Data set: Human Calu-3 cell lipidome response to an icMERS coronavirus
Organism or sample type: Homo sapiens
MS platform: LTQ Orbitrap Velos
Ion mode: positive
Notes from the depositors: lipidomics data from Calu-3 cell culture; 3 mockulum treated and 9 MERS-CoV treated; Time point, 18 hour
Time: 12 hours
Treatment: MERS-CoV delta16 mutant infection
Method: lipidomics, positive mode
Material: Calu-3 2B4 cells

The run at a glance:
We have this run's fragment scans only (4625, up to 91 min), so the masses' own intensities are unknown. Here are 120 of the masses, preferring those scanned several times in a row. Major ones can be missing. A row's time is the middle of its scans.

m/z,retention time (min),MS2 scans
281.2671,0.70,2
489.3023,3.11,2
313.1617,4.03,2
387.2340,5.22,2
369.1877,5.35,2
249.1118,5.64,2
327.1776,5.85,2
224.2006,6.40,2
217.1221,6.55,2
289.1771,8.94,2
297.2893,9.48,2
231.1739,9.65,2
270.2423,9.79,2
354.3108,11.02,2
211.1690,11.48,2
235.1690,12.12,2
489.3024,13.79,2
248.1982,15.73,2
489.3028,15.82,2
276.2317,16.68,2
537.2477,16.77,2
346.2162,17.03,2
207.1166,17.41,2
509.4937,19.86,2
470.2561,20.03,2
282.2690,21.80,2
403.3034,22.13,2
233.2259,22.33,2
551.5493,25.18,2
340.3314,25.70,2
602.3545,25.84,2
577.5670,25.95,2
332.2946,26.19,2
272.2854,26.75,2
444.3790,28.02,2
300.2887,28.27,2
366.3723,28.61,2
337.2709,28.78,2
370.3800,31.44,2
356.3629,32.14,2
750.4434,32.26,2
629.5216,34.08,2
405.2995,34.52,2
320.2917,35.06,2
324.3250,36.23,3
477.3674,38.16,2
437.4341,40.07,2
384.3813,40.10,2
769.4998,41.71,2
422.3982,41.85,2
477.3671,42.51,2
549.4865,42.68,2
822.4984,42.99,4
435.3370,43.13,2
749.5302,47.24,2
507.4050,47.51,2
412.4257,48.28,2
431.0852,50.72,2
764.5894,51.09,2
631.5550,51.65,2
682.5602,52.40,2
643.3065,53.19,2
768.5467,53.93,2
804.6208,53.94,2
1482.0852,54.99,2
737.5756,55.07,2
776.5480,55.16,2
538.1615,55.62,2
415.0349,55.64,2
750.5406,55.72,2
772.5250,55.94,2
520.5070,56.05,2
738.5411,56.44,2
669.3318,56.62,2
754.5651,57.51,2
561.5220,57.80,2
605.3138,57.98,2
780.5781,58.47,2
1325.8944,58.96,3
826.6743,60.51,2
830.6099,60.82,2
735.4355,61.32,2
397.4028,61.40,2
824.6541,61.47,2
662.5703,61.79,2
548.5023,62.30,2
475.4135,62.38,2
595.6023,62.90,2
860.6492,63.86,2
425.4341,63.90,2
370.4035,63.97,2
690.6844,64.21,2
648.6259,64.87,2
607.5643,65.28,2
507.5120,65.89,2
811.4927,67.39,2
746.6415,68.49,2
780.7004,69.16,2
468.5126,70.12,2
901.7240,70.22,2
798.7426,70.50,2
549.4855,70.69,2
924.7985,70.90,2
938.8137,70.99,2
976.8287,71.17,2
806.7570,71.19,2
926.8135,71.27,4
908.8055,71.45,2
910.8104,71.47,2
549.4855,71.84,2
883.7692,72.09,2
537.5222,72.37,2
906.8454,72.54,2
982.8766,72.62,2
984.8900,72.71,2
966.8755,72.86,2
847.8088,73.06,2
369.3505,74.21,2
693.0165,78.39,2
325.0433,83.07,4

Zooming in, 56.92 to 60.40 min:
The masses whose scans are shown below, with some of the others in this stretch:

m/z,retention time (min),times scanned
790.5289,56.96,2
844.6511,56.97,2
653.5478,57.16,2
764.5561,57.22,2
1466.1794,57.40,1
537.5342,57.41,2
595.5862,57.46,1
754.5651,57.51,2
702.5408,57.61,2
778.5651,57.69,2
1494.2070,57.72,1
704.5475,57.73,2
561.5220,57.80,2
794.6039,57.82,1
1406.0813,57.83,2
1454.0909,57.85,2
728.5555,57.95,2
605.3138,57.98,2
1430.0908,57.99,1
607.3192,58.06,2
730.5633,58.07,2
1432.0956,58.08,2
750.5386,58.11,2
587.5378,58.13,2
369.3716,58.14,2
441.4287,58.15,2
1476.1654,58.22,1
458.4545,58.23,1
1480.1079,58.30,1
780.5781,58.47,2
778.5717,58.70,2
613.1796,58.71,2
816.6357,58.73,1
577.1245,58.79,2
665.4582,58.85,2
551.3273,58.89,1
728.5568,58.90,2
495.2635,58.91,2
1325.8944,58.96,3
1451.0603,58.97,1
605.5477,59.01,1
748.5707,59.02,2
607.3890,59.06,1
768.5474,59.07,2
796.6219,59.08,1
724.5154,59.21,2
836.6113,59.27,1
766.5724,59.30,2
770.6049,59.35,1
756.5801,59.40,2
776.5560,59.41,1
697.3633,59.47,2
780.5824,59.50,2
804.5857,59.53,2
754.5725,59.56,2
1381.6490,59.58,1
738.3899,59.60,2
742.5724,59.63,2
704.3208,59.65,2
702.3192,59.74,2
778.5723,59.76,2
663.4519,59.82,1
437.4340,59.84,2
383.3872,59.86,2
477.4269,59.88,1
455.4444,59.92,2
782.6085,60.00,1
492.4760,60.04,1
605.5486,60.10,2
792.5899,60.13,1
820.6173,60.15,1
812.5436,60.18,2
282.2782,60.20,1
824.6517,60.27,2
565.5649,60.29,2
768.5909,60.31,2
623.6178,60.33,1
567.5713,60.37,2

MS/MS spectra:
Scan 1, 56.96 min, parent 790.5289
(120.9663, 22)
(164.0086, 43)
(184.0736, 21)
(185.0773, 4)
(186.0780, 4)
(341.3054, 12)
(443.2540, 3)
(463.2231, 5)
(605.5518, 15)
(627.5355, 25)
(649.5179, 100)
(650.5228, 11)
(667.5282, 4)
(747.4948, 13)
C43H78NNaO8P+; most likely C43H78NO8P as [M+Na]+. No structure assigned. Class: Glycerophospholipids.
Annotated peaks:
  m/z 747.4948 C41H73NaO8P+ (C2H5N lost)
  m/z 605.5518 C39H73O4+
  m/z 463.2231 C23H37NaO6P+
  m/z 341.3054 C21H41O3+
  m/z 164.0086 C2H8NNaO4P+

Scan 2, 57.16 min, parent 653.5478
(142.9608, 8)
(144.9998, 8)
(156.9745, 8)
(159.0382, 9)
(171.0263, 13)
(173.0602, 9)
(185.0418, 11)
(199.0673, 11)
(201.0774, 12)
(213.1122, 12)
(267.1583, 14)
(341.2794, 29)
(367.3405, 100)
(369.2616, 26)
The ion is C43H73O4+. A better scan would help confirm this. Some main peaks are unassigned, so the spectrum may be mixed.

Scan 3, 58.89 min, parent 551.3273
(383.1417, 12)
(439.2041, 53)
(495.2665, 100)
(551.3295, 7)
Tentatively bis(2,4-ditert-butylphenyl) phenyl phosphate, CC(C)(C)c1ccc(OP(=O)(Oc2ccccc2)Oc2ccc(C(C)(C)C)cc2C(C)(C)C)c(C(C)(C)C)c1 (C34H47O4P, [M+H]+). Class: Organic phosphoric acids and derivatives.
Annotated peaks:
  m/z 551.3295 precursor
  m/z 495.2665 C30H40O4P+ (C4H8 lost)
  m/z 439.2041 C26H32O4P+
  m/z 383.1417 C22H24O4P+
Structure candidates for C34H47O4P [M+H]+, most likely first:
  bis(2,4-ditert-butylphenyl) phenyl phosphate, CC(C)(C)c1ccc(OP(=O)(Oc2ccccc2)Oc2ccc(C(C)(C)C)cc2C(C)(C)C)c(C(C)(C)C)c1, p=54%
  something else, p=46%

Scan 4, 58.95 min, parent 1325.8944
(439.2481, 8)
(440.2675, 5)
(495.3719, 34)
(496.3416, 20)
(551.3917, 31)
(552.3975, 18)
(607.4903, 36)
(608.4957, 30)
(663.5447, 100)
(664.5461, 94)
Tentative composition C84H127O8P2+. This ion alone may not settle the call. Some main peaks are unassigned, so the spectrum may be mixed.

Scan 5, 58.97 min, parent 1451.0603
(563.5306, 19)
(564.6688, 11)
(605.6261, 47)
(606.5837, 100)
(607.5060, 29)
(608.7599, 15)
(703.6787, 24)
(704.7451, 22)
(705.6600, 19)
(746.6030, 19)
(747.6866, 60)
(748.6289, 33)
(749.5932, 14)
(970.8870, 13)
Tentative composition C79H154NO17P2+. A better scan would help confirm this. Some main peaks are unassigned, so the spectrum may be mixed.

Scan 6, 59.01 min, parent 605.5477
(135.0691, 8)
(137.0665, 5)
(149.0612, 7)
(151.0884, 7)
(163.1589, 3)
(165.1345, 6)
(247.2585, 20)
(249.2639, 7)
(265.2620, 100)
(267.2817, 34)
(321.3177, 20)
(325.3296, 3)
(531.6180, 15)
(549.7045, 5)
The ion is C39H73O4+. A better scan would help confirm this.

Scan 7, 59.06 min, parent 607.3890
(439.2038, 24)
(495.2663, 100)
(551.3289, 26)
C38H56O4P+; most likely C38H55O4P as [M+H]+. No structure assigned. Class: Organic phosphoric acids and derivatives.
Annotated peaks:
  m/z 551.3289 C34H48O4P+ (C4H8 lost)
  m/z 495.2663 C30H40O4P+
  m/z 439.2038 C26H32O4P+
Structure candidates for C38H55O4P [M+H]+, most likely first:
  CC(C)(C)c1ccc(OP(=O)(Oc2ccc(C(C)(C)C)cc2C(C)(C)C)Oc2ccc(C(C)(C)C)cc2C(C)(C)C)cc1 (in silico), p=16%
  (2-tert-butylphenyl) bis(2,4-ditert-butylphenyl) phosphate, CC(C)(C)c1ccc(OP(=O)(Oc2ccccc2C(C)(C)C)Oc2ccc(C(C)(C)C)cc2C(C)(C)C)c(C(C)(C)C)c1, p=4%
  something else, p=80%

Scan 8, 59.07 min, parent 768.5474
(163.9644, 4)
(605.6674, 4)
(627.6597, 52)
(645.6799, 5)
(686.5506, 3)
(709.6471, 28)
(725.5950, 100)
The ion is C41H80NNaO8P+. A better scan would help confirm this. Some main peaks are unassigned, so the spectrum may be mixed.

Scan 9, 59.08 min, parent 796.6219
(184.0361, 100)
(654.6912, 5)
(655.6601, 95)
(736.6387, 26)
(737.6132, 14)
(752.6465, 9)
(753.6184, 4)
Tentative composition C46H87NO7P+. A better scan would help confirm this.

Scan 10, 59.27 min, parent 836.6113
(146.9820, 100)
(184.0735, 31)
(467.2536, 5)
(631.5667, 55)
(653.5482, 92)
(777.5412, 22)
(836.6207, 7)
C46H88NNaO8P+; most likely C46H88NO8P as [M+Na]+. No structure assigned. Class: Glycerophospholipids. A better scan would help confirm this.
Annotated peaks:
  m/z 836.6207 precursor
  m/z 777.5412 C43H79NaO8P+ (C3H9N lost)
  m/z 467.2536 C23H41NaO6P+
  m/z 146.9820 C2H5NaO4P+

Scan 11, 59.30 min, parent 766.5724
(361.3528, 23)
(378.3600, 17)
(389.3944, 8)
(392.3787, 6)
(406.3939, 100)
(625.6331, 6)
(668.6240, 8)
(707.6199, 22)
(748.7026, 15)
Tentative composition C44H81NO7P+. Some main peaks are unassigned, so the spectrum may be mixed.

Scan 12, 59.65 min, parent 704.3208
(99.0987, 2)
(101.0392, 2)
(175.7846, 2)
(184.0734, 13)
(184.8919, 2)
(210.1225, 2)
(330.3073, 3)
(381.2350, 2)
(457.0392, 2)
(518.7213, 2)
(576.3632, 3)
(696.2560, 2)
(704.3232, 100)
Low-mass fragments fit 101.0392 C8H5+. No confident formula. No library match.

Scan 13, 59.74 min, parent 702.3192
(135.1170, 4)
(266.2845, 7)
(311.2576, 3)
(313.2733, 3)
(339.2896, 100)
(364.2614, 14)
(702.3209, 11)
Ranked ion formulas (unconfirmed): C47H44NO5+ 0.12. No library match.

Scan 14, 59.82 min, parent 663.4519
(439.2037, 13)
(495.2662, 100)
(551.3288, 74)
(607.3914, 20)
Likely Tris(2,4-di-tert-butylphenyl)phosphate, CC(C)(C)c1ccc(OP(=O)(Oc2ccc(C(C)(C)C)cc2C(C)(C)C)Oc2ccc(C(C)(C)C)cc2C(C)(C)C)c(C(C)(C)C)c1 or a close isomer (C42H63O4P, [M+H]+). Class: Organic phosphoric acids and derivatives.
Annotated peaks:
  m/z 607.3914 C38H56O4P+ (C4H8 lost)
  m/z 551.3288 C34H48O4P+
  m/z 495.2662 C30H40O4P+
  m/z 439.2037 C26H32O4P+
Structure candidates for C42H63O4P [M+H]+, most likely first:
  Tris(2,4-di-tert-butylphenyl)phosphate, CC(C)(C)c1ccc(OP(=O)(Oc2ccc(C(C)(C)C)cc2C(C)(C)C)Oc2ccc(C(C)(C)C)cc2C(C)(C)C)c(C(C)(C)C)c1, p=40%
  tris(3,5-ditert-butylphenyl) phosphate, CC(C)(C)c1cc(OP(=O)(Oc2cc(C(C)(C)C)cc(C(C)(C)C)c2)Oc2cc(C(C)(C)C)cc(C(C)(C)C)c2)cc(C(C)(C)C)c1, p=4%
  something else, p=56%

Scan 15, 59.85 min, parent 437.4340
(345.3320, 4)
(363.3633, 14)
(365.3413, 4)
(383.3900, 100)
Tentative composition C29H57O2+. This ion alone may not settle the call.
Annotated peaks:
  m/z 383.3900 C25H51O2+ (C4H6 lost)
  m/z 365.3413 C24H45O2+ (C5H12 lost)
  m/z 363.3633 C25H47O+ (C4H10O lost)

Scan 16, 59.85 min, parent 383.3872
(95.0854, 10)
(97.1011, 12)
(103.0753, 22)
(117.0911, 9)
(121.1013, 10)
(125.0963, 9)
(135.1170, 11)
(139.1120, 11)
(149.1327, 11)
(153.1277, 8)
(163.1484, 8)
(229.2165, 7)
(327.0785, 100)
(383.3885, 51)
C25H51O2+; most likely C25H50O2 as [M+H]+. No structure assigned.

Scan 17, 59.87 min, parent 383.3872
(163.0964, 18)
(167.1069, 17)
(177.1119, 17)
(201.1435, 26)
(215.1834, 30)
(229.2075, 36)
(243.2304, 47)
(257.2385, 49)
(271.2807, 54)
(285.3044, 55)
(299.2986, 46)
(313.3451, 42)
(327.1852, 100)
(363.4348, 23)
Tentative composition C25H51O2+. A better scan would help confirm this. Some main peaks are unassigned, so the spectrum may be mixed.

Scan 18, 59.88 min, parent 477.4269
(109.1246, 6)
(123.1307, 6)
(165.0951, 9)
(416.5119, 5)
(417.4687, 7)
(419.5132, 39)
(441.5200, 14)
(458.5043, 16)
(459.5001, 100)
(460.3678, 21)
Tentative composition C29H58NaO3+. This ion alone may not settle the call.

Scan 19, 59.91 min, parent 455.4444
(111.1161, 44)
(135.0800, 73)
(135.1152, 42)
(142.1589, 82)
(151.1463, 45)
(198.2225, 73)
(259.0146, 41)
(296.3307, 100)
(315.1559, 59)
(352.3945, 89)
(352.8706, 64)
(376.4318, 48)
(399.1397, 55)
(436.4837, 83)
Tentative composition C29H59O3+. A better scan would help confirm this.

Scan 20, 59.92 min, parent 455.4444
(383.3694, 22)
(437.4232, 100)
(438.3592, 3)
Tentative composition C29H59O3+. A better scan would help confirm this. Some main peaks are unassigned, so the spectrum may be mixed.

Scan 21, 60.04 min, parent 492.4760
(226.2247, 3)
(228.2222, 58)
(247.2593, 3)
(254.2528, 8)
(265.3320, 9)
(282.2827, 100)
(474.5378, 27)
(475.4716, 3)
The ion is C32H62NO2+. A better scan would help confirm this. Some main peaks are unassigned, so the spectrum may be mixed.

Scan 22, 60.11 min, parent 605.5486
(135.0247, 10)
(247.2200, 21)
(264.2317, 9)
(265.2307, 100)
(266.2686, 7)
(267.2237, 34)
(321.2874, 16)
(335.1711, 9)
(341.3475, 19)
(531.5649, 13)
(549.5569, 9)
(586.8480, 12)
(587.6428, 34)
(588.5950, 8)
The ion is C39H73O4+. A better scan would help confirm this.

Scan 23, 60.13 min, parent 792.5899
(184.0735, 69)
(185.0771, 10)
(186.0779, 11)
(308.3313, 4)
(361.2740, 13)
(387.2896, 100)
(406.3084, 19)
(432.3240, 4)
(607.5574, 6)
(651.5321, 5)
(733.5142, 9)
Tentative composition C46H83NO7P+. Class: Glycerophospholipids.
Annotated peaks:
  m/z 651.5321 C36H76O7P+
  m/z 432.3240 C23H47NO4P+
  m/z 406.3084 C21H45NO4P+
  m/z 387.2896 C25H39O3+
  m/z 361.2740 C23H37O3+
  m/z 184.0735 C5H15NO4P+

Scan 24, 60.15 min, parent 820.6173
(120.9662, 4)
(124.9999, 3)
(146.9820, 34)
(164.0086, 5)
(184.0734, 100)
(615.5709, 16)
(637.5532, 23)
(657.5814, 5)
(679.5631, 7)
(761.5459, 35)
Tentative composition C46H88NNaO7P+. This ion alone may not settle the call.
Annotated peaks:
  m/z 761.5459 C43H79NaO7P+ (C3H9N lost)
  m/z 164.0086 C2H8NNaO4P+
  m/z 146.9820 C2H5NaO4P+

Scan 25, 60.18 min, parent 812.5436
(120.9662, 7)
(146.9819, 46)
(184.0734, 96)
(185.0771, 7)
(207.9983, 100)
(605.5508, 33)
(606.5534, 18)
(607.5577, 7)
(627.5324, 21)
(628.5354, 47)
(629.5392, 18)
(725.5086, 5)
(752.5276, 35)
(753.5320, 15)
Probably PS 38:4, C44H78NO10P, as [M+H]+.
Annotated peaks:
  m/z 605.5508 C39H73O4+
  m/z 184.0734 C5H15NO4P+

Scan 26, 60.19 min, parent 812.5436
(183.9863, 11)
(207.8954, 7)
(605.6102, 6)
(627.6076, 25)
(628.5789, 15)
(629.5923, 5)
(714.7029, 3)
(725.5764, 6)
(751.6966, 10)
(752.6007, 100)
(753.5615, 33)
Tentative composition C44H79NO10P+. A better scan would help confirm this. Some main peaks are unassigned, so the spectrum may be mixed.

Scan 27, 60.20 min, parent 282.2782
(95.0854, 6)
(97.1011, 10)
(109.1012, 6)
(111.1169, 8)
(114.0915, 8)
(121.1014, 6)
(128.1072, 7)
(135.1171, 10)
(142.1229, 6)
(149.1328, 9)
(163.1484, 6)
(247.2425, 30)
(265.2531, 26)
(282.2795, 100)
Tentatively the lipid FA 18:1 amide (C18H35NO, [M+H]+).
Annotated peaks:
  m/z 282.2795 precursor
  m/z 265.2531 C18H33O+ (NH3 lost)
  m/z 247.2425 C18H31+ (H2O + NH3 lost)
  m/z 149.1328 C11H17+
  m/z 142.1229 C8H16NO+
  m/z 135.1171 C10H15+
  m/z 128.1072 C7H14NO+
  m/z 121.1014 C9H13+
  m/z 114.0915 C6H12NO+
  m/z 111.1169 C8H15+
  m/z 109.1012 C8H13+
  m/z 97.1011 C7H13+
  m/z 95.0854 C7H11+

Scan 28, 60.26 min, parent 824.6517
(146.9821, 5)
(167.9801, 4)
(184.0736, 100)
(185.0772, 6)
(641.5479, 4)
Tentative composition C48H91NO7P+.
Annotated peaks:
  m/z 184.0736 C5H15NO4P+

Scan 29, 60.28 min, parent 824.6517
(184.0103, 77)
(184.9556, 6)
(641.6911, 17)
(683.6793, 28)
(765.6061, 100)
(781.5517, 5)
The ion is C48H91NO7P+. A better scan would help confirm this.

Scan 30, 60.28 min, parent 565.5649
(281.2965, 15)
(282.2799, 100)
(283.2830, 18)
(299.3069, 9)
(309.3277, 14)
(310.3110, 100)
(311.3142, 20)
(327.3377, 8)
Likely N-[2-(hexadecanoylamino)ethyl]octadecanamide, CCCCCCCCCCCCCCCCCC(=O)NCCNC(=O)CCCCCCCCCCCCCCC or a close isomer (C36H72N2O2, [M+H]+). Class: Fatty Acyls.
Annotated peaks:
  m/z 327.3377 C20H43N2O+
  m/z 310.3110 C20H40NO+
  m/z 309.3277 C20H41N2+
  m/z 299.3069 C18H39N2O+
  m/z 282.2799 C18H36NO+
  m/z 281.2965 C18H37N2+

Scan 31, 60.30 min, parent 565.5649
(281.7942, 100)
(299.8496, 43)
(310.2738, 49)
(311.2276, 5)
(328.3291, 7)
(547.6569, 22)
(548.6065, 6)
The ion is C36H73N2O2+. A better scan would help confirm this. Some main peaks are unassigned, so the spectrum may be mixed.

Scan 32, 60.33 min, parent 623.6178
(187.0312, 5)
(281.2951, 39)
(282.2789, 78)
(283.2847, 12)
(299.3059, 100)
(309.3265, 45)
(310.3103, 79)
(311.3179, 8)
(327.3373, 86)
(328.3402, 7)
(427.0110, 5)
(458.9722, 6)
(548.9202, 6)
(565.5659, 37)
Tentative composition C38H79N4O2+. A better scan would help confirm this.
Annotated peaks:
  m/z 565.5659 C36H73N2O2+ (C2H6N2 lost)
  m/z 327.3373 C20H43N2O+
  m/z 311.3179 C18H39N4+
  m/z 310.3103 C20H40NO+
  m/z 309.3265 C20H41N2+
  m/z 299.3059 C18H39N2O+
  m/z 282.2789 C18H36NO+
  m/z 281.2951 C18H37N2+
Structure candidates for C38H78N4O2 [M+H]+, most likely first:
  CCCCCCCCCCCCCCCC(=O)NCCNCCNCCNC(=O)CCCCCCCCCCCCCCC, p=27%
  something else, p=73%

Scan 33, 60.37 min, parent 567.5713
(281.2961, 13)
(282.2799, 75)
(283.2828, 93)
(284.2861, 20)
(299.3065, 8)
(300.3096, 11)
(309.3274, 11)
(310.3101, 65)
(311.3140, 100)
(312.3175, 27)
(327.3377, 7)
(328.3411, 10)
The ion is C36H73N2O2+. What was isolated is the M+2 isotope of that ion.

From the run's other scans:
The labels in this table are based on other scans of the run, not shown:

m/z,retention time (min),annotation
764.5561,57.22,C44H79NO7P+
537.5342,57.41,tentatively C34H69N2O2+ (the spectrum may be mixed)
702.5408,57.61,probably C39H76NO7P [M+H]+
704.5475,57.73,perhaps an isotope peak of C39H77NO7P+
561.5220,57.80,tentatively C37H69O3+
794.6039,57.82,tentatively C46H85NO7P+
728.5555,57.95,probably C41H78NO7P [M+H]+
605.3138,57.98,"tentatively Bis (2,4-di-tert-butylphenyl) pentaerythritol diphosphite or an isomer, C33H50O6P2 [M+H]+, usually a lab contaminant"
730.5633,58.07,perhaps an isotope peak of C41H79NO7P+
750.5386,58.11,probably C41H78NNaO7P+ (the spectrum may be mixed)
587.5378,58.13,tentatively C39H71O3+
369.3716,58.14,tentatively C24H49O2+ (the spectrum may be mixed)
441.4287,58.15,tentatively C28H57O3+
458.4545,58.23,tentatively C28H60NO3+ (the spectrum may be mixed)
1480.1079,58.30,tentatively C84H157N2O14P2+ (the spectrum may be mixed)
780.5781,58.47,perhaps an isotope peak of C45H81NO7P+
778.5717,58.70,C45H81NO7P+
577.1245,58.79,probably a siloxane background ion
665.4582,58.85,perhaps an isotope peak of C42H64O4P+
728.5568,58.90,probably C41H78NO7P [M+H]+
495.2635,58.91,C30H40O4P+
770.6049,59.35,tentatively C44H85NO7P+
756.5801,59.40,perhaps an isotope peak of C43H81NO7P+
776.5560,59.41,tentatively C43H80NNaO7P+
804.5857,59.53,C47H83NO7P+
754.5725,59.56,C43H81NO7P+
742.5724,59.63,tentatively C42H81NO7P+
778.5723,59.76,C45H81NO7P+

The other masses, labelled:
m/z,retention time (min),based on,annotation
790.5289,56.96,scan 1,probably C43H78NO8P [M+Na]+
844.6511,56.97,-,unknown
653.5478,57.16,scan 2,probably C43H73O4+ (the spectrum may be mixed)
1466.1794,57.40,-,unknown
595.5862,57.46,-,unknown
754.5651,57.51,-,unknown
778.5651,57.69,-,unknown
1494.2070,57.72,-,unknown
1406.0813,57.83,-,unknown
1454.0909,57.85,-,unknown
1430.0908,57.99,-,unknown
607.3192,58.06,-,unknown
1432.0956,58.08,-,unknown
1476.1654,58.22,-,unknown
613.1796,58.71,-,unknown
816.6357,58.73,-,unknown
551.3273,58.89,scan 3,"tentatively bis(2,4-ditert-butylphenyl) phenyl phosphate, C34H47O4P [M+H]+, usually a lab contaminant"
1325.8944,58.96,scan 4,tentatively C84H127O8P2+ (the spectrum may be mixed)
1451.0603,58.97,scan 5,tentatively C79H154NO17P2+ (the spectrum may be mixed)
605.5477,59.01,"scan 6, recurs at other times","probably C39H73O4+ (perhaps background, or a peak's tail)"
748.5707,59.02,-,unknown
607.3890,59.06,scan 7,probably C38H55O4P [M+H]+
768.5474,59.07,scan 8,probably C41H80NNaO8P+ (the spectrum may be mixed)
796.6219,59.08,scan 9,tentatively C46H87NO7P+
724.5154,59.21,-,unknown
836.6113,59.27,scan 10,probably C46H88NO8P [M+Na]+
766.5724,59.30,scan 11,tentatively C44H81NO7P+ (the spectrum may be mixed)
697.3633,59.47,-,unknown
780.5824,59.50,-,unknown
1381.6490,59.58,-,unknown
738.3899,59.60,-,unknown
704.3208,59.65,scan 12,unknown
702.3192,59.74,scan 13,unknown
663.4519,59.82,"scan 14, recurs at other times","likely Tris(2,4-di-tert-butylphenyl)phosphate or an isomer, C42H63O4P [M+H]+, usually a lab contaminant (perhaps background, or a peak's tail)"
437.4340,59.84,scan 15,tentatively C29H57O2+
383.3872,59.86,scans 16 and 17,probably C25H50O2 [M+H]+
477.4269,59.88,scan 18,tentatively C29H58NaO3+
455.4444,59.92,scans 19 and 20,tentatively C29H59O3+
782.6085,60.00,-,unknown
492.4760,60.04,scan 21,probably C32H62NO2+ (the spectrum may be mixed)
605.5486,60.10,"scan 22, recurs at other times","probably C39H73O4+ (perhaps background, or a peak's tail)"
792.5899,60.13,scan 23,tentatively C46H83NO7P+
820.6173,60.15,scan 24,tentatively C46H88NNaO7P+
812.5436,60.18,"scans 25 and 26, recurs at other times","likely PS 38:4, C44H78NO10P [M+H]+ (perhaps background, or a peak's tail)"
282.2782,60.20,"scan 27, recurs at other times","tentatively FA 18:1 amide, C18H35NO [M+H]+, usually a lab contaminant (perhaps background, or a peak's tail)"
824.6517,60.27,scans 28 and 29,tentatively C48H91NO7P+
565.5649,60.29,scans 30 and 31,"likely N-[2-(hexadecanoylamino)ethyl]octadecanamide or an isomer, C36H72N2O2 [M+H]+, usually a lab contaminant"
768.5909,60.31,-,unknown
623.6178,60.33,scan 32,tentatively C38H79N4O2+
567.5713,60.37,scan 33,perhaps an isotope peak of C36H73N2O2+